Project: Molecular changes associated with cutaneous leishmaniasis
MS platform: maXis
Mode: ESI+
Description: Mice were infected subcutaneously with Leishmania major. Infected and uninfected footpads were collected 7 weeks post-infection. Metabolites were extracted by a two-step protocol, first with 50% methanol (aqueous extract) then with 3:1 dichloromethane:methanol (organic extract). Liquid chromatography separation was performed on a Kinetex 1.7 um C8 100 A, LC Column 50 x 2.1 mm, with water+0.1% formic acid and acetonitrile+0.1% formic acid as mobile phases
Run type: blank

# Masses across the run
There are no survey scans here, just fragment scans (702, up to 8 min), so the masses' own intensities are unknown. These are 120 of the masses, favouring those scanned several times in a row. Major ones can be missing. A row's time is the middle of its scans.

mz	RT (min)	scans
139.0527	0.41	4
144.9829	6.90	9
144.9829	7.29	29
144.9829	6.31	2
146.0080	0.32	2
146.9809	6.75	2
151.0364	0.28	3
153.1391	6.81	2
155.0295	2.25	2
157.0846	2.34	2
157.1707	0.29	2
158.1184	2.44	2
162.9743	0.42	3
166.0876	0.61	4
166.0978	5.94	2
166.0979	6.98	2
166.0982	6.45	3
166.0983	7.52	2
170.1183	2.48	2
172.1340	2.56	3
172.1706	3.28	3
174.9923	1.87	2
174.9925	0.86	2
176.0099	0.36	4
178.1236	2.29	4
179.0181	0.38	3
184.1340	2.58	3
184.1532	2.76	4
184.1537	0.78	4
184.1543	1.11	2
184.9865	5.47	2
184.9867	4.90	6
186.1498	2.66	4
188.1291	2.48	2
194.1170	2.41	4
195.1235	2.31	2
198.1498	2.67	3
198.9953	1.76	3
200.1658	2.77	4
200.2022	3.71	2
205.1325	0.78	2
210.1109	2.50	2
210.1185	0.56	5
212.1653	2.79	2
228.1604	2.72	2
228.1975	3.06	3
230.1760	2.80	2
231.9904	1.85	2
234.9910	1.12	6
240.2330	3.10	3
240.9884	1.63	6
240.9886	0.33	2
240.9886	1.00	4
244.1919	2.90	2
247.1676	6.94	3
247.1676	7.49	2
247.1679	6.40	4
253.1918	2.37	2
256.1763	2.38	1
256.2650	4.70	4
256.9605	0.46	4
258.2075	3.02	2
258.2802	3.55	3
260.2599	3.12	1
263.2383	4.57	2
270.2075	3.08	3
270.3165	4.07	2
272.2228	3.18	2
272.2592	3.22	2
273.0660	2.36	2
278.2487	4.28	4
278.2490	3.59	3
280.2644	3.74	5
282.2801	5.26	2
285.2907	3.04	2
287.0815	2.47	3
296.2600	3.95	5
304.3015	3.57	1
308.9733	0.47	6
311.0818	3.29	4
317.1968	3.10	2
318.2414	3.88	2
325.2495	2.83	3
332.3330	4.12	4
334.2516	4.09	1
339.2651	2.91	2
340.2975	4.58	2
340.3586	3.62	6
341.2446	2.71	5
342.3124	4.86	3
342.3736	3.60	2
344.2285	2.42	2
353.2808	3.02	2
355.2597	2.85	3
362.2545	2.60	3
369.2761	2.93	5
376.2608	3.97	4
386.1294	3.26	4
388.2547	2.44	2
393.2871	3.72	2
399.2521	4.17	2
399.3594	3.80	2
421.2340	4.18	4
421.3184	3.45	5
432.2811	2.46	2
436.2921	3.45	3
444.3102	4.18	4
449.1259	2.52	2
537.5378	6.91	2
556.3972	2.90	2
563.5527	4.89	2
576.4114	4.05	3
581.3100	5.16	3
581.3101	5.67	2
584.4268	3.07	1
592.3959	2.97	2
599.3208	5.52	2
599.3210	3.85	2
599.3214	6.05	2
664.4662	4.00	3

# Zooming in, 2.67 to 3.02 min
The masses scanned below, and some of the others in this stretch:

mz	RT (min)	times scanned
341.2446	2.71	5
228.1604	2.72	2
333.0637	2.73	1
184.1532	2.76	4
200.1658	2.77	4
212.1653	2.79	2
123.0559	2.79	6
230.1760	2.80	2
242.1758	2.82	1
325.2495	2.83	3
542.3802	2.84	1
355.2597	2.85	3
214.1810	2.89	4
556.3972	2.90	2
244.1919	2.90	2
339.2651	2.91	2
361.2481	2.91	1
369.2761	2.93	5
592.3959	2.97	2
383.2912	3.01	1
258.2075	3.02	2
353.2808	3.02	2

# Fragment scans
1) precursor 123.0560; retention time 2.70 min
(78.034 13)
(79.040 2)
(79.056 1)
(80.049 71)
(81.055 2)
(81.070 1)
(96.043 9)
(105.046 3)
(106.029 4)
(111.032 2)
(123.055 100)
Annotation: Fragments: 106.029 C6H4NO+, 96.043 C5H6NO+, 80.049 C5H6N+, 78.034 C5H4N+. C6H6N2O, seen as [M+H]+; assigned to Nicotinamide, NC(=O)c1cccnc1. Estimated probability 0.91. Likely class: Pyridines and derivatives.
Possible structures for C6H6N2O [M+H]+ (probability): 0.91 Nicotinamide, NC(=O)c1cccnc1; 0.09 other

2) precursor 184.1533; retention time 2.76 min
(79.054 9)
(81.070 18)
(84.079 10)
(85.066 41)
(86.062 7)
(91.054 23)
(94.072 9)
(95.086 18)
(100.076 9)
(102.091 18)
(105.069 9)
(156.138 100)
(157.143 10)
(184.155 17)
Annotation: No confident formula. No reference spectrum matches.

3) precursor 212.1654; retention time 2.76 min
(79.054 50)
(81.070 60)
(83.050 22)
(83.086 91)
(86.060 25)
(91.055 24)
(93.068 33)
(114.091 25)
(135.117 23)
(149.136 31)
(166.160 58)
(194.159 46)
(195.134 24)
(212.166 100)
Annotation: Assigned ions: 166.160 C11H20N+, 83.086 C6H11+, 81.070 C6H9+. Ion formula C12H22NO2+; adduct and structure open. Estimated probability 1.00.

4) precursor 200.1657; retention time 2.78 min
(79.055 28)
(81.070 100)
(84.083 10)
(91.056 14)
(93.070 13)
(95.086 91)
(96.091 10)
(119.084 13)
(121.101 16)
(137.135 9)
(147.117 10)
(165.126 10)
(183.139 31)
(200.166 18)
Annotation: Mass differences fit NH3 to 183.139. Assigned product ions: 95.086 C7H11+, 81.070 C6H9+. Ion formula probably C11H22NO2+. Estimated probability 0.82.

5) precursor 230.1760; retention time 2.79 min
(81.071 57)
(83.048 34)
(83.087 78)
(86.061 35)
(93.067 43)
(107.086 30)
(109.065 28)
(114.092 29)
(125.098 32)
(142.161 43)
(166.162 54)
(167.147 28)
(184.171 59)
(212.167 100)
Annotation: Fragments: 212.167 C12H22NO2+, 184.171 C11H22NO+, 83.087 C6H11+. C12H24NO3+; most likely C12H23NO3 as [M+H]+. No structure assigned. Estimated probability 0.97.

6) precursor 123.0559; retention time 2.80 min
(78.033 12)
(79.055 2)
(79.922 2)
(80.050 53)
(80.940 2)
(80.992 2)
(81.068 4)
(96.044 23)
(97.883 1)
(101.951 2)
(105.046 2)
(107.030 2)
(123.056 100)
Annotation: Fragments: 96.044 C5H6NO+, 80.050 C5H6N+, 78.033 C5H4N+. Putatively Nicotinamide (C6H6N2O, [M+H]+): NC(=O)c1cccnc1 Alternative with the same formula: Isonicotinamide (NC(=O)c1ccncc1).

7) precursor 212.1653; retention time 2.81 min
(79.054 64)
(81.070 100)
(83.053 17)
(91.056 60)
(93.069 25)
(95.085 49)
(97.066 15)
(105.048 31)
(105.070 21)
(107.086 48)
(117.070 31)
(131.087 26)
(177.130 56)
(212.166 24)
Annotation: Elutes with scan 5, and together they fit one molecule, C12H23NO3, as [M+H]+ there and [M+H-H2O]+ here. That would make the ion C12H22NO2+.

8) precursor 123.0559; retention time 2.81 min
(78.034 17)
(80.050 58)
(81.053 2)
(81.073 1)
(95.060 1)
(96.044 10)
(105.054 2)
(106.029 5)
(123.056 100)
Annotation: Mass differences fit HCN to 96.044, HNCO to 80.050, CH3NO to 78.034. Fragment formulas: 96.044 C5H6NO+, 80.050 C5H6N+, 78.034 C5H4N+. [M+H]+ of C6H6N2O, probably Nicotinamide, NC(=O)c1cccnc1. Estimated probability 0.90.
Possible structures for C6H6N2O [M+H]+ (probability): 0.90 Nicotinamide, NC(=O)c1cccnc1; 0.10 other

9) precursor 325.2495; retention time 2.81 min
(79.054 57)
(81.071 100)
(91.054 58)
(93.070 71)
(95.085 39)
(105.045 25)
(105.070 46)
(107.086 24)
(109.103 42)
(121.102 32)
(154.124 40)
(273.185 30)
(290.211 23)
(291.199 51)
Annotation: Mass differences fit H2O + NH3 to 290.211. Ion formula probably C18H33N2O3+. A better scan would help confirm this. Estimated probability 0.74.

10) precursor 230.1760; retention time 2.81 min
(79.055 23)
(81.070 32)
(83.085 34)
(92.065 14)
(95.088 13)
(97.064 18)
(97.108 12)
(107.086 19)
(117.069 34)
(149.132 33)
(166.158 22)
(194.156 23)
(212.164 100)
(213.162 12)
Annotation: Ion formula C12H24NO3+; adduct and structure open. Estimated probability 0.99.

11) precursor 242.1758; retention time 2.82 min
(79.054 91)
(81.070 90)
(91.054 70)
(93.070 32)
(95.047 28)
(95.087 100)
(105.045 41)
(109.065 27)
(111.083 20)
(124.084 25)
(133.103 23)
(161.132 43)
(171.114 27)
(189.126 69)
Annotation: Peaks explained: 189.126 C13H17O+, 161.132 C12H17+, 95.087 C7H11+, 91.054 C7H7+, 81.070 C6H9+, 79.054 C6H7+. Ion formula C13H24NO3+; adduct and structure open. Estimated probability 0.97.

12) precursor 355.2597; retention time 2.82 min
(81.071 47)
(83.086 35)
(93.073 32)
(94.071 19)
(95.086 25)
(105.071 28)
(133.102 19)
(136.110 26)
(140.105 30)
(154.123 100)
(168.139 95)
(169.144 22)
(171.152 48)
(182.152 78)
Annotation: Fragments: 168.139 C10H18NO+, 154.123 C9H16NO+, 81.071 C6H9+. Ion formula probably C19H35N2O4+. Estimated probability 0.76.
Possible structures for C19H34N2O4 [M+H]+ (probability): 0.18 COC1CCC(C(O)CNC(=O)C2CC3CCCC(C)C3NO2)CC1; 0.82 other

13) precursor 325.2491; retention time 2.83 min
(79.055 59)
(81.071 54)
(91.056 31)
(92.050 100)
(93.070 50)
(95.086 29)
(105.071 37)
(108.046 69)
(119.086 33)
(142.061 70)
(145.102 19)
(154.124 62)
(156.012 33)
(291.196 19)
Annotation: Ion formula probably C18H33N2O3+. A better scan would help confirm this. Estimated probability 0.75.

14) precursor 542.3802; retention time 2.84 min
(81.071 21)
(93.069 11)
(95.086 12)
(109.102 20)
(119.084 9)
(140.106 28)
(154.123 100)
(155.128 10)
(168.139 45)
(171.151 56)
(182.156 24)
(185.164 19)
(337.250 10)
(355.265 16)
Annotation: Low-mass fragments fit 81.071 C6H9+. No confident formula. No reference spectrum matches.

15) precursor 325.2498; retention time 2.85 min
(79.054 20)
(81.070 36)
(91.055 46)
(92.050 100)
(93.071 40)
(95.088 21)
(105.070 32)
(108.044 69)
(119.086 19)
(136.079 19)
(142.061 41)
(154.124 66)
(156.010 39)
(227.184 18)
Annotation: Ion formula probably C18H33N2O3+. A better scan would help confirm this. Estimated probability 0.75.

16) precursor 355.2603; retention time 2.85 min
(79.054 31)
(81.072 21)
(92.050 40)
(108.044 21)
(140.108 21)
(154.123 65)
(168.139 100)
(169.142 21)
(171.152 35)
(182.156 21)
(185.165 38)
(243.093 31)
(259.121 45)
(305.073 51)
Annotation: Ion formula C19H35N2O4+; adduct and structure open. A better scan would help confirm this. Estimated probability 0.97.

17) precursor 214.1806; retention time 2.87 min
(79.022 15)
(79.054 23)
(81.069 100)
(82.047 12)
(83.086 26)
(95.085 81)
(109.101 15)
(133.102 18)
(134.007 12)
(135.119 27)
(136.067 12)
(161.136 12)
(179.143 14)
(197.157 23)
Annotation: Peaks explained: 135.119 C10H15+, 133.102 C10H13+, 95.085 C7H11+, 83.086 C6H11+, 81.069 C6H9+, 79.054 C6H7+. Ion formula C12H24NO2+; adduct and structure open. Estimated probability 0.99.

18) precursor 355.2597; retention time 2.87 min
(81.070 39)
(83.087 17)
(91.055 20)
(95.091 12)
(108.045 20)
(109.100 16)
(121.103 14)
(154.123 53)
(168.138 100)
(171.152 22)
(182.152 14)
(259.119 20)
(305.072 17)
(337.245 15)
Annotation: Fragments: 168.138 C10H18NO+, 154.123 C9H16NO+, 81.070 C6H9+. Ion formula C19H35N2O4+; adduct and structure open. Estimated probability 0.99.

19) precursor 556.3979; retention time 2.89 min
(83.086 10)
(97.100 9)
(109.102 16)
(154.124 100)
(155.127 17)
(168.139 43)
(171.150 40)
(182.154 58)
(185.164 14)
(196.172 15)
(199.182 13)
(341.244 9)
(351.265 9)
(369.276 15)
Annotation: Fragment formulas: 182.154 C11H20NO+, 168.139 C10H18NO+, 154.124 C9H16NO+. Ion formula probably C29H54N3O7+. Estimated probability 0.65.

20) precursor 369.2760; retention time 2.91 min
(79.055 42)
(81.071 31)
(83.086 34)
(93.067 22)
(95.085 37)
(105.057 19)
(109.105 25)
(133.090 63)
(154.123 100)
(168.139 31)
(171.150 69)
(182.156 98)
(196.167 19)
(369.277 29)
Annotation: Ion formula probably C20H37N2O4+. A better scan would help confirm this. Estimated probability 0.73.
Possible structures for C20H36N2O4 [M+H]+ (probability): 0.24 NCC1(CC(=O)OCCOC(=O)CC2(CN)CCCCC2)CCCCC1; 0.76 other

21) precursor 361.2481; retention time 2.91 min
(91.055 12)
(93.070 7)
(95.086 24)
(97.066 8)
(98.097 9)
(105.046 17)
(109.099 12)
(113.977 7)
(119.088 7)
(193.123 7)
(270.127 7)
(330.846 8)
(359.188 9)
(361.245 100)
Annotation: Ion formula C19H34N2NaO3+; adduct and structure open. This ion alone may not settle the call. Estimated probability 0.90.

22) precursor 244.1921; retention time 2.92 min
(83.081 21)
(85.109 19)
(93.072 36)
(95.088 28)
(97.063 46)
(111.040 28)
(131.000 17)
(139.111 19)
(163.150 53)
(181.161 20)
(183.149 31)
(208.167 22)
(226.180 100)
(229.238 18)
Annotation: Mass differences fit H2O to 226.180. Assigned ions: 226.180 C13H24NO2+, 208.167 C13H22NO+, 163.150 C12H19+, 139.111 C9H15O+, 95.088 C7H11+, 93.072 C7H9+. Ion formula probably C13H26NO3+. Estimated probability 0.81.

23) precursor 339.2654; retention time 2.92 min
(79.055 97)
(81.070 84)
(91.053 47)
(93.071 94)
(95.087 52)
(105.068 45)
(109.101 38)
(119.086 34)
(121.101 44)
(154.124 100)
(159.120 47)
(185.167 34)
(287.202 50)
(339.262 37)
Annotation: Ion formula C19H35N2O3+; adduct and structure open. A better scan would help confirm this. Estimated probability 0.90.

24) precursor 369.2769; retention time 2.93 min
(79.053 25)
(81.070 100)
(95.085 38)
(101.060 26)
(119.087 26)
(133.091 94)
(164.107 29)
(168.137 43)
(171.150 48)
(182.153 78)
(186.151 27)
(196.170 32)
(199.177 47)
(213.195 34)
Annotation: Ion formula probably C20H37N2O4+. A better scan would help confirm this. Estimated probability 0.73.
Possible structures for C20H36N2O4 [M+H]+ (probability): 0.24 NCC1(CC(=O)OCCOC(=O)CC2(CN)CCCCC2)CCCCC1; 0.76 other

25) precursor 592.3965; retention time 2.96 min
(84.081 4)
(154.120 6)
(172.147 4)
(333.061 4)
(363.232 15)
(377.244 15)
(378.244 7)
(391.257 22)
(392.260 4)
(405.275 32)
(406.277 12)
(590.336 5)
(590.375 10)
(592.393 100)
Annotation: Low-mass fragments fit 84.081 C5H10N+. No confident formula. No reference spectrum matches.

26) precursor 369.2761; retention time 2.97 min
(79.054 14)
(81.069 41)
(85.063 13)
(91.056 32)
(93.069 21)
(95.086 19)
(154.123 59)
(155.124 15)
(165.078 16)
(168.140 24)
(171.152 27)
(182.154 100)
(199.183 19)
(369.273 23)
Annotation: Fragments: 182.154 C11H20NO+, 168.140 C10H18NO+, 154.123 C9H16NO+, 95.086 C7H11+, 93.069 C7H9+, 81.069 C6H9+. Ion formula probably C20H37N2O4+. Estimated probability 0.54.

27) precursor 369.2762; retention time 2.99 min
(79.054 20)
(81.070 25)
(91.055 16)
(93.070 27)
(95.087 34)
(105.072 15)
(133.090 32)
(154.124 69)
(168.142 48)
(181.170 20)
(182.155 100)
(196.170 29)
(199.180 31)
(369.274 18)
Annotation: Ion formula probably C20H37N2O4+. A better scan would help confirm this. Estimated probability 0.73.
Possible structures for C20H36N2O4 [M+H]+ (probability): 0.24 NCC1(CC(=O)OCCOC(=O)CC2(CN)CCCCC2)CCCCC1; 0.76 other

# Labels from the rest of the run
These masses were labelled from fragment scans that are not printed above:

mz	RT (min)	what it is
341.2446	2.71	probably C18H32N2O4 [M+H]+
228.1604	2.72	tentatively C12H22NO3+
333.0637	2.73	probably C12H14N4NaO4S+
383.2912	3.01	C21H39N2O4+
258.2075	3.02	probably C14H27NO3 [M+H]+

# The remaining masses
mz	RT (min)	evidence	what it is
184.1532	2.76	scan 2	unknown
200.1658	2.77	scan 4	tentatively C11H22NO2+
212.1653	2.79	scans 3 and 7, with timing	probably [M+H-H2O]+ of the molecule that gives 230.1760 (C12H23NO3)
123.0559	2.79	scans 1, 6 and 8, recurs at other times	Nicotinamide, C6H6N2O [M+H]+ (perhaps background, or a peak's tail)
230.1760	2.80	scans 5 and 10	probably C12H23NO3 [M+H]+
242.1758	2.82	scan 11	C13H24NO3+
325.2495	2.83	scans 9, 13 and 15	tentatively C18H33N2O3+
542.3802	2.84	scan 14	unknown
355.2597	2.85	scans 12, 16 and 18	tentatively C19H35N2O4+
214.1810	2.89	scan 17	C12H24NO2+
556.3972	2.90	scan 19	tentatively C29H54N3O7+
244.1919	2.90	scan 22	tentatively C13H26NO3+
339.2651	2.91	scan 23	probably C19H35N2O3+
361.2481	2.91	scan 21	probably C19H34N2NaO3+
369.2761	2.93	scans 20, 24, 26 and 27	tentatively C20H37N2O4+
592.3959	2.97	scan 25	unknown
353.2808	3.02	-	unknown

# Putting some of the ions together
- At 2.80 min, 2 masses probably come from one molecule, C12H23NO3: 230.1760 [M+H]+ and 212.1653 [M+H-H2O]+.